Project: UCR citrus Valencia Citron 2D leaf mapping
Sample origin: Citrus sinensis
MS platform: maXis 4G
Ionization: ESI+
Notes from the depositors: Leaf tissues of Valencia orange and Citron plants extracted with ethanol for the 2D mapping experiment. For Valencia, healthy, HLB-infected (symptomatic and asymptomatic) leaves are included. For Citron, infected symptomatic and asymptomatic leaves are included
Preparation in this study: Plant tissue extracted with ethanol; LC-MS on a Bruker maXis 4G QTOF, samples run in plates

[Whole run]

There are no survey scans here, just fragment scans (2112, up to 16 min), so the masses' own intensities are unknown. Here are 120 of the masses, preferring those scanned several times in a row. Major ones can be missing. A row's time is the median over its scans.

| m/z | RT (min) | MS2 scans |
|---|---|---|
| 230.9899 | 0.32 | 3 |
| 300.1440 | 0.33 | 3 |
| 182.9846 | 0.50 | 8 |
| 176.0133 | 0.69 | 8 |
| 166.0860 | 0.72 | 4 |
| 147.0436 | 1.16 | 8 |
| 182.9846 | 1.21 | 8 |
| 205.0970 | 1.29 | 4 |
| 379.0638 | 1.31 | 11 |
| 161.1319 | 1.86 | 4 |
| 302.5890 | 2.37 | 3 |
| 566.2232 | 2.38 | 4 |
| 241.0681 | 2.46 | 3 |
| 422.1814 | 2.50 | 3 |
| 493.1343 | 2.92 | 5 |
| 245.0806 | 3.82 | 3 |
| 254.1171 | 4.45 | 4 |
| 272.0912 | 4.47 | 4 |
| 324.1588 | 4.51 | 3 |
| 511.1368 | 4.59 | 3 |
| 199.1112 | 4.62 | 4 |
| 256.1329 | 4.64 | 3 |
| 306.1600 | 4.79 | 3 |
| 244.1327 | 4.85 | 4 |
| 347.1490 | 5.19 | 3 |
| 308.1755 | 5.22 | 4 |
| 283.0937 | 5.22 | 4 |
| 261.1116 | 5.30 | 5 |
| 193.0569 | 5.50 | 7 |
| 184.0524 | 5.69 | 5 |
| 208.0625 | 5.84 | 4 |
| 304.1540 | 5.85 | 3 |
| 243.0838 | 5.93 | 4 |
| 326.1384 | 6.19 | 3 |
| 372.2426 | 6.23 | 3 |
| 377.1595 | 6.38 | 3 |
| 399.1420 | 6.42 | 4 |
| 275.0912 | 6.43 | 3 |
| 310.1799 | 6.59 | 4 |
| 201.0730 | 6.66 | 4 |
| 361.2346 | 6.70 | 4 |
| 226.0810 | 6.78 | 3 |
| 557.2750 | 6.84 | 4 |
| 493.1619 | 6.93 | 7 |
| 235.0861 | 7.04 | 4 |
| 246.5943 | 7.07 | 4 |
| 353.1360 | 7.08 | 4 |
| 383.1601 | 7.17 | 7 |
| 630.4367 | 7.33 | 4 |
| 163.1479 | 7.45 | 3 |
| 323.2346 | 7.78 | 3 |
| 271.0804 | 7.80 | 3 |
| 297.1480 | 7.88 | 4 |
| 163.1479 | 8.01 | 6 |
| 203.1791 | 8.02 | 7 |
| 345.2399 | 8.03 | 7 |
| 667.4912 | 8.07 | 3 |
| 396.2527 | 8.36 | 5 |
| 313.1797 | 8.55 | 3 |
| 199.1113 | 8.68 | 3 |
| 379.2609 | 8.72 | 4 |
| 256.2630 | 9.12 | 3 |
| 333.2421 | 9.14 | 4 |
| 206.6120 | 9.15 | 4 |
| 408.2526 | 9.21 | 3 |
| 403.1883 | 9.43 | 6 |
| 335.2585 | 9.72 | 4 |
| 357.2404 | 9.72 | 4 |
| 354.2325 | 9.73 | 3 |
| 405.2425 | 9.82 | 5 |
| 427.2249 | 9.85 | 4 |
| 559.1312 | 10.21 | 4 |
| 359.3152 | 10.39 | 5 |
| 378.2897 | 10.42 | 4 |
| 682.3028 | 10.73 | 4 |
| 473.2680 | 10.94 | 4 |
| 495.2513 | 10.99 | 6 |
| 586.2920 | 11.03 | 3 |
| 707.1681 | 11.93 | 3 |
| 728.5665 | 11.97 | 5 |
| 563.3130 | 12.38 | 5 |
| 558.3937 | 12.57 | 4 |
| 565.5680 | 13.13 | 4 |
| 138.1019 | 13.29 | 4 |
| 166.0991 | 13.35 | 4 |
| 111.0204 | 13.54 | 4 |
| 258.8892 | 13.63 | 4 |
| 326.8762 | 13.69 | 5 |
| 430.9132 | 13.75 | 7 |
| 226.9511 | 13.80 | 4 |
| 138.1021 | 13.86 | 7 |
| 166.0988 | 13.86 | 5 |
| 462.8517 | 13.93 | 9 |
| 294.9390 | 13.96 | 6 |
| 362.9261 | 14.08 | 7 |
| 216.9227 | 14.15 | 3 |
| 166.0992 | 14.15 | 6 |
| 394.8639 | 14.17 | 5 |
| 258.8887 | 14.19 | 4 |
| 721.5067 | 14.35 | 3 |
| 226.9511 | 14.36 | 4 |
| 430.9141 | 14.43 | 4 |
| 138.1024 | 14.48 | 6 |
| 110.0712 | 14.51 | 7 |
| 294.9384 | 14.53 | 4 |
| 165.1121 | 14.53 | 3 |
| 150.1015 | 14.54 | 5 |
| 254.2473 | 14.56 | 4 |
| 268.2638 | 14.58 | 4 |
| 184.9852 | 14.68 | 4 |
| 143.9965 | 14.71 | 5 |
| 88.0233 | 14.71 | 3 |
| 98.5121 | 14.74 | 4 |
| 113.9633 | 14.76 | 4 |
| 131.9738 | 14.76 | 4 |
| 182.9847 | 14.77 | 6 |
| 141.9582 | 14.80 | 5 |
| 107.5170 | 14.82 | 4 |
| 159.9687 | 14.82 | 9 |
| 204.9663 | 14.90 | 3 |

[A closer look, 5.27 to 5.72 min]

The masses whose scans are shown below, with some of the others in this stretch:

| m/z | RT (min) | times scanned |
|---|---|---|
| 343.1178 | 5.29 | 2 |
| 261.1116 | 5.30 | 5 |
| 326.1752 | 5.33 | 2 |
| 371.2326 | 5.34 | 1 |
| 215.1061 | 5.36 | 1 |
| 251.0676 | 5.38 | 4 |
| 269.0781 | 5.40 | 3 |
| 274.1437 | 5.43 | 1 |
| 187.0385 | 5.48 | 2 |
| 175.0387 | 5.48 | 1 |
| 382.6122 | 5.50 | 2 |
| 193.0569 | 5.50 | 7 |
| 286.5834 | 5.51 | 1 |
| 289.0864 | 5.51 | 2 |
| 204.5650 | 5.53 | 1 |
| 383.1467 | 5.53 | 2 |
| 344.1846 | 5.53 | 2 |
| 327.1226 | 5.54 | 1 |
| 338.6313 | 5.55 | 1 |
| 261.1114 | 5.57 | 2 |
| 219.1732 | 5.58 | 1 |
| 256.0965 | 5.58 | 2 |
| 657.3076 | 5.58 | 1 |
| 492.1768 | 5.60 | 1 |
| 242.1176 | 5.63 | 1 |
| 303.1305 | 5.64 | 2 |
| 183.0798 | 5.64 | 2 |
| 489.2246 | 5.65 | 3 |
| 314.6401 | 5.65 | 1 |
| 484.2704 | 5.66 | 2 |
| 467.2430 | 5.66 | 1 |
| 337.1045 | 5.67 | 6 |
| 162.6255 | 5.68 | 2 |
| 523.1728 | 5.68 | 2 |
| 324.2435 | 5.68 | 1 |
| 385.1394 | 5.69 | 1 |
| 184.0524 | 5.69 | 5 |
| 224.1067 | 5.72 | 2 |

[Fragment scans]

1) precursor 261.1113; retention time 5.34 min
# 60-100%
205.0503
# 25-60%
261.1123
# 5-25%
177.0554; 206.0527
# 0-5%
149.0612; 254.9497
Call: C15H17O4+; most likely C15H16O4 as [M+H]+. No structure assigned. This scan alone may not settle the call.
Fragment ions:
  261.1123: C15H17O4+ precursor
  205.0503: C11H9O4+
  177.0554: C10H9O3+

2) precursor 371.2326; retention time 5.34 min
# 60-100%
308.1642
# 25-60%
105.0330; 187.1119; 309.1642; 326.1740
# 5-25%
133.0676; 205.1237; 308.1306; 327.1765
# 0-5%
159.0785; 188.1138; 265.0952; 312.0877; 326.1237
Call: Ion formula probably C22H31N2O3+.
Fragment ions:
  326.1740: C20H24NO3+
  308.1642: C20H22NO2+
  205.1237: C13H17O2+
  187.1119: C13H15O+
  105.0330: C7H5O+

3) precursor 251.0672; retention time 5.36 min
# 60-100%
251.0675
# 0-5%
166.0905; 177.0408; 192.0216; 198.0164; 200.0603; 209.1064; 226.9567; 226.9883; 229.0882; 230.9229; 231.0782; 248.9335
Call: Ion formula C14H12NaO3+; adduct and structure open. This ion alone may not settle the call.

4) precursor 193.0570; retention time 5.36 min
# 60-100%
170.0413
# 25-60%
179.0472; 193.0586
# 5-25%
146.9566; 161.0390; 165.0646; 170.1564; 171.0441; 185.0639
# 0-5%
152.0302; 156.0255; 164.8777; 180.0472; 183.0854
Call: Likely calcium adduct ion: CaC6H17O2S+.

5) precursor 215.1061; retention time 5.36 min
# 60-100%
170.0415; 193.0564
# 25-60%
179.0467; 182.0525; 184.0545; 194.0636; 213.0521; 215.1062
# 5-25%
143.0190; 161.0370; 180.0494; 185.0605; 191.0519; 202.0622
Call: Ion formula probably C14H15O2+. This scan alone may not settle the call. Much of the strong signal is not assigned to this ion.

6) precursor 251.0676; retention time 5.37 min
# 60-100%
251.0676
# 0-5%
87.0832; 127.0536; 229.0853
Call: Ion formula C14H12NaO3+; adduct and structure open. This ion alone may not settle the call.

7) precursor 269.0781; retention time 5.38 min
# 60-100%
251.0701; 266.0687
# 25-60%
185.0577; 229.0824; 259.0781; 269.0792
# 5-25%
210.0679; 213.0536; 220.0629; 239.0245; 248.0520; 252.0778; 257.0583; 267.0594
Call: Ion formula C14H14NaO4+; adduct and structure open. This scan alone may not settle the call. Much of the strong signal is not assigned to this ion.

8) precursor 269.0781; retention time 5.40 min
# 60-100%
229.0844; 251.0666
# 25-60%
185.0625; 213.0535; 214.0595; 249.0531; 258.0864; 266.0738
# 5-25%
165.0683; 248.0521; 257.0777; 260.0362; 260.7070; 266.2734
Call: Ion formula probably C14H14NaO4+.

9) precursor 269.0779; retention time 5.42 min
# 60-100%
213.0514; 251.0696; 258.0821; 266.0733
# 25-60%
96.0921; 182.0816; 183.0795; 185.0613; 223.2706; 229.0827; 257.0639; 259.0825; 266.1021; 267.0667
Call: Ion formula probably C14H14NaO4+. This scan alone may not settle the call. Much of the strong signal is not assigned to this ion.

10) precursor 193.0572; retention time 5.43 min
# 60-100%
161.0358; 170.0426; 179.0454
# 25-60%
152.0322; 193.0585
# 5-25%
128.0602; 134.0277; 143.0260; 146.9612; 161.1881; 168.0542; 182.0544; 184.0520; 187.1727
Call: Likely calcium adduct ion: CaC6H17O2S+.

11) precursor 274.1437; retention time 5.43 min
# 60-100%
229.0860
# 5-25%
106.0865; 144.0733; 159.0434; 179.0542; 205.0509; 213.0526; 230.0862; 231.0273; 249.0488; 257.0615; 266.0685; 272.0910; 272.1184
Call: Ion formula probably C16H20NO3+.
Fragment ions:
  229.0860: C14H13O3+
  159.0434: C10H7O2+
  106.0865: C4H12NO2+

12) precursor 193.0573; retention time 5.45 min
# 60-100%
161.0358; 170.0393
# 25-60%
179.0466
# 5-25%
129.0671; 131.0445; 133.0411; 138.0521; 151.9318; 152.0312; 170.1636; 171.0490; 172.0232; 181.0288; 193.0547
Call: Likely calcium adduct ion: CaC6H17O2S+.

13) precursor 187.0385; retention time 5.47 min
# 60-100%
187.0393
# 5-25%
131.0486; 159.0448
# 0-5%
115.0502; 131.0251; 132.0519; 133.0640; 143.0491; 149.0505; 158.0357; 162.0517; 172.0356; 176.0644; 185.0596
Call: C11H7O3+; most likely C11H6O3 as [M+H]+. No structure assigned. This scan alone may not settle the call.
Fragment ions:
  187.0393: C11H7O3+ precursor
  159.0448: C10H7O2+
  143.0491: C10H7O+
  131.0486: C9H7O+
Structure candidates for C11H6O3 [M+H]+, most likely first:
  angelicin, O=c1ccc2ccc3occc3c2o1: 18%
  Pseudoisopsoralen, O=c1ccc2ccc3ccoc3c2o1: 9%
  Psoralen, O=c1ccc2cc3ccoc3cc2o1: 7%
  pyrano[3,2-b][1]benzofuran-2-one, O=c1ccc2oc3ccccc3c2o1: 7%
  furo[2,3-f]chromen-9-one, O=c1ccoc2ccc3ccoc3c12: 6%
  not listed: 53%

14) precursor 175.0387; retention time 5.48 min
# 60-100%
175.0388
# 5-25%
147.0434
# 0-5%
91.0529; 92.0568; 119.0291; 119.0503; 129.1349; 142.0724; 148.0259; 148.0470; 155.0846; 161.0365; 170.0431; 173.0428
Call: C10H7O3+; most likely C10H6O3 as [M+H]+. No structure assigned. This scan alone may not settle the call.
Fragment ions:
  175.0388: C10H7O3+ precursor
  147.0434: C9H7O2+
  119.0503: C8H7O+
  91.0529: C7H7+
Structure candidates for C10H6O3 [M+H]+, most likely first:
  Lawsone, O=C1C=C(O)c2ccccc2C1=O: 27%
  O=C1C=CC=C1OC1=CC=CC1=O: 3%
  not listed: 70%

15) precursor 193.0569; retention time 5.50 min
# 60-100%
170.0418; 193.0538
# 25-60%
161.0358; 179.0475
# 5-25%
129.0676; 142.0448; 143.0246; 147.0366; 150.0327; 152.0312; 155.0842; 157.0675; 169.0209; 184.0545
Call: Likely calcium adduct ion: CaC6H17O2S+.

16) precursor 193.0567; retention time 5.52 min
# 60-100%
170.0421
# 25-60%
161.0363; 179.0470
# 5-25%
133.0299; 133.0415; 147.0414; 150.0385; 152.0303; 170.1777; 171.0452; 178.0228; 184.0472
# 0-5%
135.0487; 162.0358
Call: Likely calcium adduct ion: CaC6H17O2S+.

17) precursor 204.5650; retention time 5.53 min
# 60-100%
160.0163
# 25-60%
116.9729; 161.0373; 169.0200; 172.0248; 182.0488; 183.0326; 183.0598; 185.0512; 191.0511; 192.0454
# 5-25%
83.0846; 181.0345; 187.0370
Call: No confident match or formula.

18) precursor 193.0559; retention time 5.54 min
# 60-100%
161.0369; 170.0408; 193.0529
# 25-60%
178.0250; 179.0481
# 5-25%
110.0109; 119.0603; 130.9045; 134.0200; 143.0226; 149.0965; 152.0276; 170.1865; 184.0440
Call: Likely calcium adduct ion: CaC6H17O2S+.

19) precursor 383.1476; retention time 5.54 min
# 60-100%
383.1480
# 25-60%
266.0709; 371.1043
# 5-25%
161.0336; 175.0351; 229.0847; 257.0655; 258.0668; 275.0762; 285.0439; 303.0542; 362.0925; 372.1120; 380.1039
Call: Ion formula probably C22H23O6+. This scan alone may not settle the call.

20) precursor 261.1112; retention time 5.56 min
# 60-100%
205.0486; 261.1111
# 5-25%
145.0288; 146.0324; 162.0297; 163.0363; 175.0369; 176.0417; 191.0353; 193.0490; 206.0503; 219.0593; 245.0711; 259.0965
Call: C15H17O4+; most likely C15H16O4 as [M+H]+. No structure assigned.
Fragment ions:
  261.1111: C15H17O4+ precursor
  205.0486: C11H9O4+
  193.0490: C10H9O4+
  145.0288: C9H5O2+
Structure candidates for C15H16O4 [M+H]+, most likely first:
  8-hydroxy-7-methoxy-3-(2-methylbut-3-en-2-yl)chromen-2-one, C=CC(C)(C)c1cc2ccc(OC)c(O)c2oc1=O: 18%
  8-hydroxy-5-methoxy-3-(1-pentenyl)isocoumarin, CCCC=Cc1cc2c(OC)ccc(O)c2c(=O)o1: 4%
  3-(1,1-Dimethylallyl)scopoletin, C=CC(C)(C)c1cc2cc(OC)c(O)cc2oc1=O: 4%
  not listed: 74%

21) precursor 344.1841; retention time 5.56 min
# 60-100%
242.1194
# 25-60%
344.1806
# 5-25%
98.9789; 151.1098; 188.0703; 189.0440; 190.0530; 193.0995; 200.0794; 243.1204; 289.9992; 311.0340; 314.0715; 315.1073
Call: Ion formula probably C20H26NO4+. This scan alone may not settle the call.

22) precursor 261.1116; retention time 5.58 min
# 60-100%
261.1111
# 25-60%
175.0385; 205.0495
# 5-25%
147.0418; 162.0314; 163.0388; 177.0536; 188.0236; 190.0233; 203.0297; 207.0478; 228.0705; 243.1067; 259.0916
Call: C15H17O4+; most likely C15H16O4 as [M+H]+. No structure assigned.
Fragment ions:
  261.1111: C15H17O4+ precursor
  205.0495: C11H9O4+
  177.0536: C10H9O3+
  175.0385: C10H7O3+
  163.0388: C9H7O3+
Structure candidates for C15H16O4 [M+H]+, most likely first:
  5-hydroxy-7-methoxy-6-(3-methylbut-2-enyl)chromen-2-one, COc1cc2oc(=O)ccc2c(O)c1CC=C(C)C: 18%
  COc1c(CC=C(C)C)c(O)cc2oc(=O)ccc12: 9%
  5-hydroxy-8-methoxy-3-(1-pentenyl)isocoumarin, CCCC=Cc1cc2c(O)ccc(OC)c2c(=O)o1: 7%
  5-hydroxy-7-methoxy-8-prenyl-coumarin, COc1cc(O)c2ccc(=O)oc2c1CC=C(C)C: 3%
  not listed: 63%

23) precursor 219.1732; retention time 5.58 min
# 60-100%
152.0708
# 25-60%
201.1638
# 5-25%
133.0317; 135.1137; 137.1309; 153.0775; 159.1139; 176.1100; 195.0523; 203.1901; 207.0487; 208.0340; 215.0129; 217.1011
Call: Ion formula C15H23O+; adduct and structure open. This scan alone may not settle the call. Much of the strong signal is not assigned to this ion.

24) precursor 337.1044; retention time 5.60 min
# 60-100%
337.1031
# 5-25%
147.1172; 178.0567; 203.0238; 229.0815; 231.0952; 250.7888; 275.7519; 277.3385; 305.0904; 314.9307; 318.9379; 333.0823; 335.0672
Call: Ion formula C18H18NaO5+; adduct and structure open. This ion alone may not settle the call.

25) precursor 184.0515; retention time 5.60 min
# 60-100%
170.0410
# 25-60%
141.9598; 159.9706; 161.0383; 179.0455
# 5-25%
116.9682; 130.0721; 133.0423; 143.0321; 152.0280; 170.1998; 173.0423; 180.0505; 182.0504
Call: Unassigned.

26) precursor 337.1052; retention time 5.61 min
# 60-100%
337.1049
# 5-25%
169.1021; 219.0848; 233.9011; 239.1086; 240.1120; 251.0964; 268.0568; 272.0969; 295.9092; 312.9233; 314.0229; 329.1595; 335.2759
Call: Ion formula probably C18H18NaO5+. This ion alone may not settle the call.

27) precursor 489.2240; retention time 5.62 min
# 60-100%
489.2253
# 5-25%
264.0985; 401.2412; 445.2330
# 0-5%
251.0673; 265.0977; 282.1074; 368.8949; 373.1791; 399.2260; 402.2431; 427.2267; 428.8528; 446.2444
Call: C28H34NaO6+; most likely C28H34O6 as [M+Na]+. No structure assigned.
Fragment ions:
  489.2253: C28H34NaO6+ precursor
  445.2330: C27H34NaO4+
  427.2267: C27H32NaO3+
  401.2412: C26H34NaO2+
  399.2260: C26H32NaO2+
  251.0673: C14H12NaO3+

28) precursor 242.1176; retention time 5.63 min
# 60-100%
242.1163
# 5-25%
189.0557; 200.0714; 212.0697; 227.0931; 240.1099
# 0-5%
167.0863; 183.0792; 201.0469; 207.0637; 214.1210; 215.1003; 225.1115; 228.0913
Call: Ion formula C15H16NO2+; adduct and structure open.

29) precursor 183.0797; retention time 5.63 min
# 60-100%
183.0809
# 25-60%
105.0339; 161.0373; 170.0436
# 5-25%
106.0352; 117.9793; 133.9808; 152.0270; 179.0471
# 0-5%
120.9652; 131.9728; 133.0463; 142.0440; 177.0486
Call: Ion formula C13H11O+; adduct and structure open. This scan alone may not settle the call.

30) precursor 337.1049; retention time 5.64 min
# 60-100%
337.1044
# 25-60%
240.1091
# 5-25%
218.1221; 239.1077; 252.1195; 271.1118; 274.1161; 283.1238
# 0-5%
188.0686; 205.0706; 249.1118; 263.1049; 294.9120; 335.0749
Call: Ion formula probably C18H18NaO5+. This ion alone may not settle the call.

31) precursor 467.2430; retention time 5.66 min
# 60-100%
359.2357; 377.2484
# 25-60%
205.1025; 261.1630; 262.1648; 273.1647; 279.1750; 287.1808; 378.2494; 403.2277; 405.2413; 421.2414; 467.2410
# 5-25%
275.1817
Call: Comes out with scan 27, and the two masses fit one molecule, C28H34O6, as [M+Na]+ there and [M+H]+ here. So this ion is probably C28H35O6+.
Fragment ions:
  467.2410: C28H35O6+ precursor
  405.2413: C27H33O3+
  403.2277: C27H31O3+
  377.2484: C26H33O2+
  359.2357: C26H31O+
  287.1808: C22H23+
  279.1750: C20H23O+
  273.1647: C21H21+
  261.1630: C20H21+
  205.1025: C16H13+

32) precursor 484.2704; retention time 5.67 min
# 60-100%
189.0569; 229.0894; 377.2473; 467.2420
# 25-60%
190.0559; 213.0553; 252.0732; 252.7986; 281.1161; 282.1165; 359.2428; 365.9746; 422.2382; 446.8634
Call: Appears at about the same time as scan 27, and the two masses fit one molecule, C28H34O6, as [M+Na]+ there and [M+NH4]+ here. The ion is then C28H38NO6+.
Fragment ions:
  467.2420: C28H35O6+
  377.2473: C26H33O2+
  281.1161: C18H17O3+
  213.0553: C13H9O3+

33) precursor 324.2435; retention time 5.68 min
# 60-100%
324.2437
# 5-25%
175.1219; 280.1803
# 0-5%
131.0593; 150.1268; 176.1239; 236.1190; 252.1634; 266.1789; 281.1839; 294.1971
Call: [M+H]+ of C21H29N3, probably 4-[4-(diethylamino)benzenecarboximidoyl]-N,N-diethylaniline, CCN(CC)c1ccc(C(=N)c2ccc(N(CC)CC)cc2)cc1.
Fragment ions:
  324.2437: C21H30N3+ precursor
  294.1971: C19H24N3+
  280.1803: C18H22N3+
  175.1219: C11H15N2+
  150.1268: C10H16N+
  131.0593: C8H7N2+
Structure candidates for C21H29N3 [M+H]+, most likely first:
  4-[4-(diethylamino)benzenecarboximidoyl]-N,N-diethylaniline, CCN(CC)c1ccc(C(=N)c2ccc(N(CC)CC)cc2)cc1: 71%
  4-[[4-(diethylamino)phenyl]iminomethyl]-N,N-diethylaniline, CCN(CC)c1ccc(C=Nc2ccc(N(CC)CC)cc2)cc1: 3%
  not listed: 26%

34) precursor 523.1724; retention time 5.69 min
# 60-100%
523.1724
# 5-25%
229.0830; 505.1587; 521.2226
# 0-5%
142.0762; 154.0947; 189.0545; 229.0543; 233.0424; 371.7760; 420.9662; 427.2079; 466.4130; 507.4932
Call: Ion formula probably C30H28NaO7+. This scan alone may not settle the call.

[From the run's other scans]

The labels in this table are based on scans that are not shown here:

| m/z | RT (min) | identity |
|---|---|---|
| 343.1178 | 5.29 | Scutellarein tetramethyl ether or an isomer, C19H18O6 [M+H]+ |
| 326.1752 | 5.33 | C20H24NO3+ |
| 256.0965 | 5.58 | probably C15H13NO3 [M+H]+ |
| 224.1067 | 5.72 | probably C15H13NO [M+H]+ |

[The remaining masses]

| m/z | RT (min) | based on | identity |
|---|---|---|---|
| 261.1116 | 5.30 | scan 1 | probably C15H16O4 [M+H]+ |
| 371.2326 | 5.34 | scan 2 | tentatively C22H31N2O3+ |
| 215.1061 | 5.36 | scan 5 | tentatively C14H15O2+ (the spectrum may be mixed) |
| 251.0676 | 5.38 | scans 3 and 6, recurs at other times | probably C14H12NaO3+ (perhaps background, or a peak's tail) |
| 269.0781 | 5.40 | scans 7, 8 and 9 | probably C14H14NaO4+ (the spectrum may be mixed) |
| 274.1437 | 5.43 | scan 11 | tentatively C16H20NO3+ |
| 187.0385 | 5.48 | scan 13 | probably C11H6O3 [M+H]+ |
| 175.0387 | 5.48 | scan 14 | probably C10H6O3 [M+H]+ |
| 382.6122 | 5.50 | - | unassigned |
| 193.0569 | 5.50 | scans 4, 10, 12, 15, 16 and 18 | probably a calcium adduct ion |
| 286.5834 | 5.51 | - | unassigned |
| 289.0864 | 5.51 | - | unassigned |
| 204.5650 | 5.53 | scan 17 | unassigned |
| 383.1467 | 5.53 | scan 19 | tentatively C22H23O6+ |
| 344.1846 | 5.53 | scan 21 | tentatively C20H26NO4+ |
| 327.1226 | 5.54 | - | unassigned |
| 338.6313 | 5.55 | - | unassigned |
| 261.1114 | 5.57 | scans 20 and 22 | probably C15H16O4 [M+H]+ |
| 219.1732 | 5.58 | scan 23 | probably C15H23O+ (the spectrum may be mixed) |
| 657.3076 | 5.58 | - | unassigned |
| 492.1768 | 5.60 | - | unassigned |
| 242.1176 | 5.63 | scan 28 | probably C15H16NO2+ |
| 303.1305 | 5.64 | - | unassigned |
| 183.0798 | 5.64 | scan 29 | probably C13H11O+ |
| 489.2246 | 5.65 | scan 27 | probably C28H34O6 [M+Na]+ |
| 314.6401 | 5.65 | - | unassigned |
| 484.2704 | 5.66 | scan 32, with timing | probably [M+NH4]+ of the molecule that gives 489.2246 (C28H34O6) |
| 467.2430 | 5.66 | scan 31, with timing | probably [M+H]+ of the molecule that gives 489.2246 (C28H34O6) |
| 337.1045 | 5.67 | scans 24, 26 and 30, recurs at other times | probably C18H18NaO5+ (perhaps background, or a peak's tail) |
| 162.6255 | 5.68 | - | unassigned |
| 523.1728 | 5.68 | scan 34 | tentatively C30H28NaO7+ |
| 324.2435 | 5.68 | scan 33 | likely 4-[4-(diethylamino)benzenecarboximidoyl]-N,N-diethylaniline, C21H29N3 [M+H]+, usually a lab contaminant |
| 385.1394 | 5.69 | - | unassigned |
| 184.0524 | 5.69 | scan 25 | unassigned |

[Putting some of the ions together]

- At 5.65 min, 3 masses probably come from one molecule, C28H34O6: 489.2246 [M+Na]+, 467.2430 [M+H]+ and 484.2704 [M+NH4]+.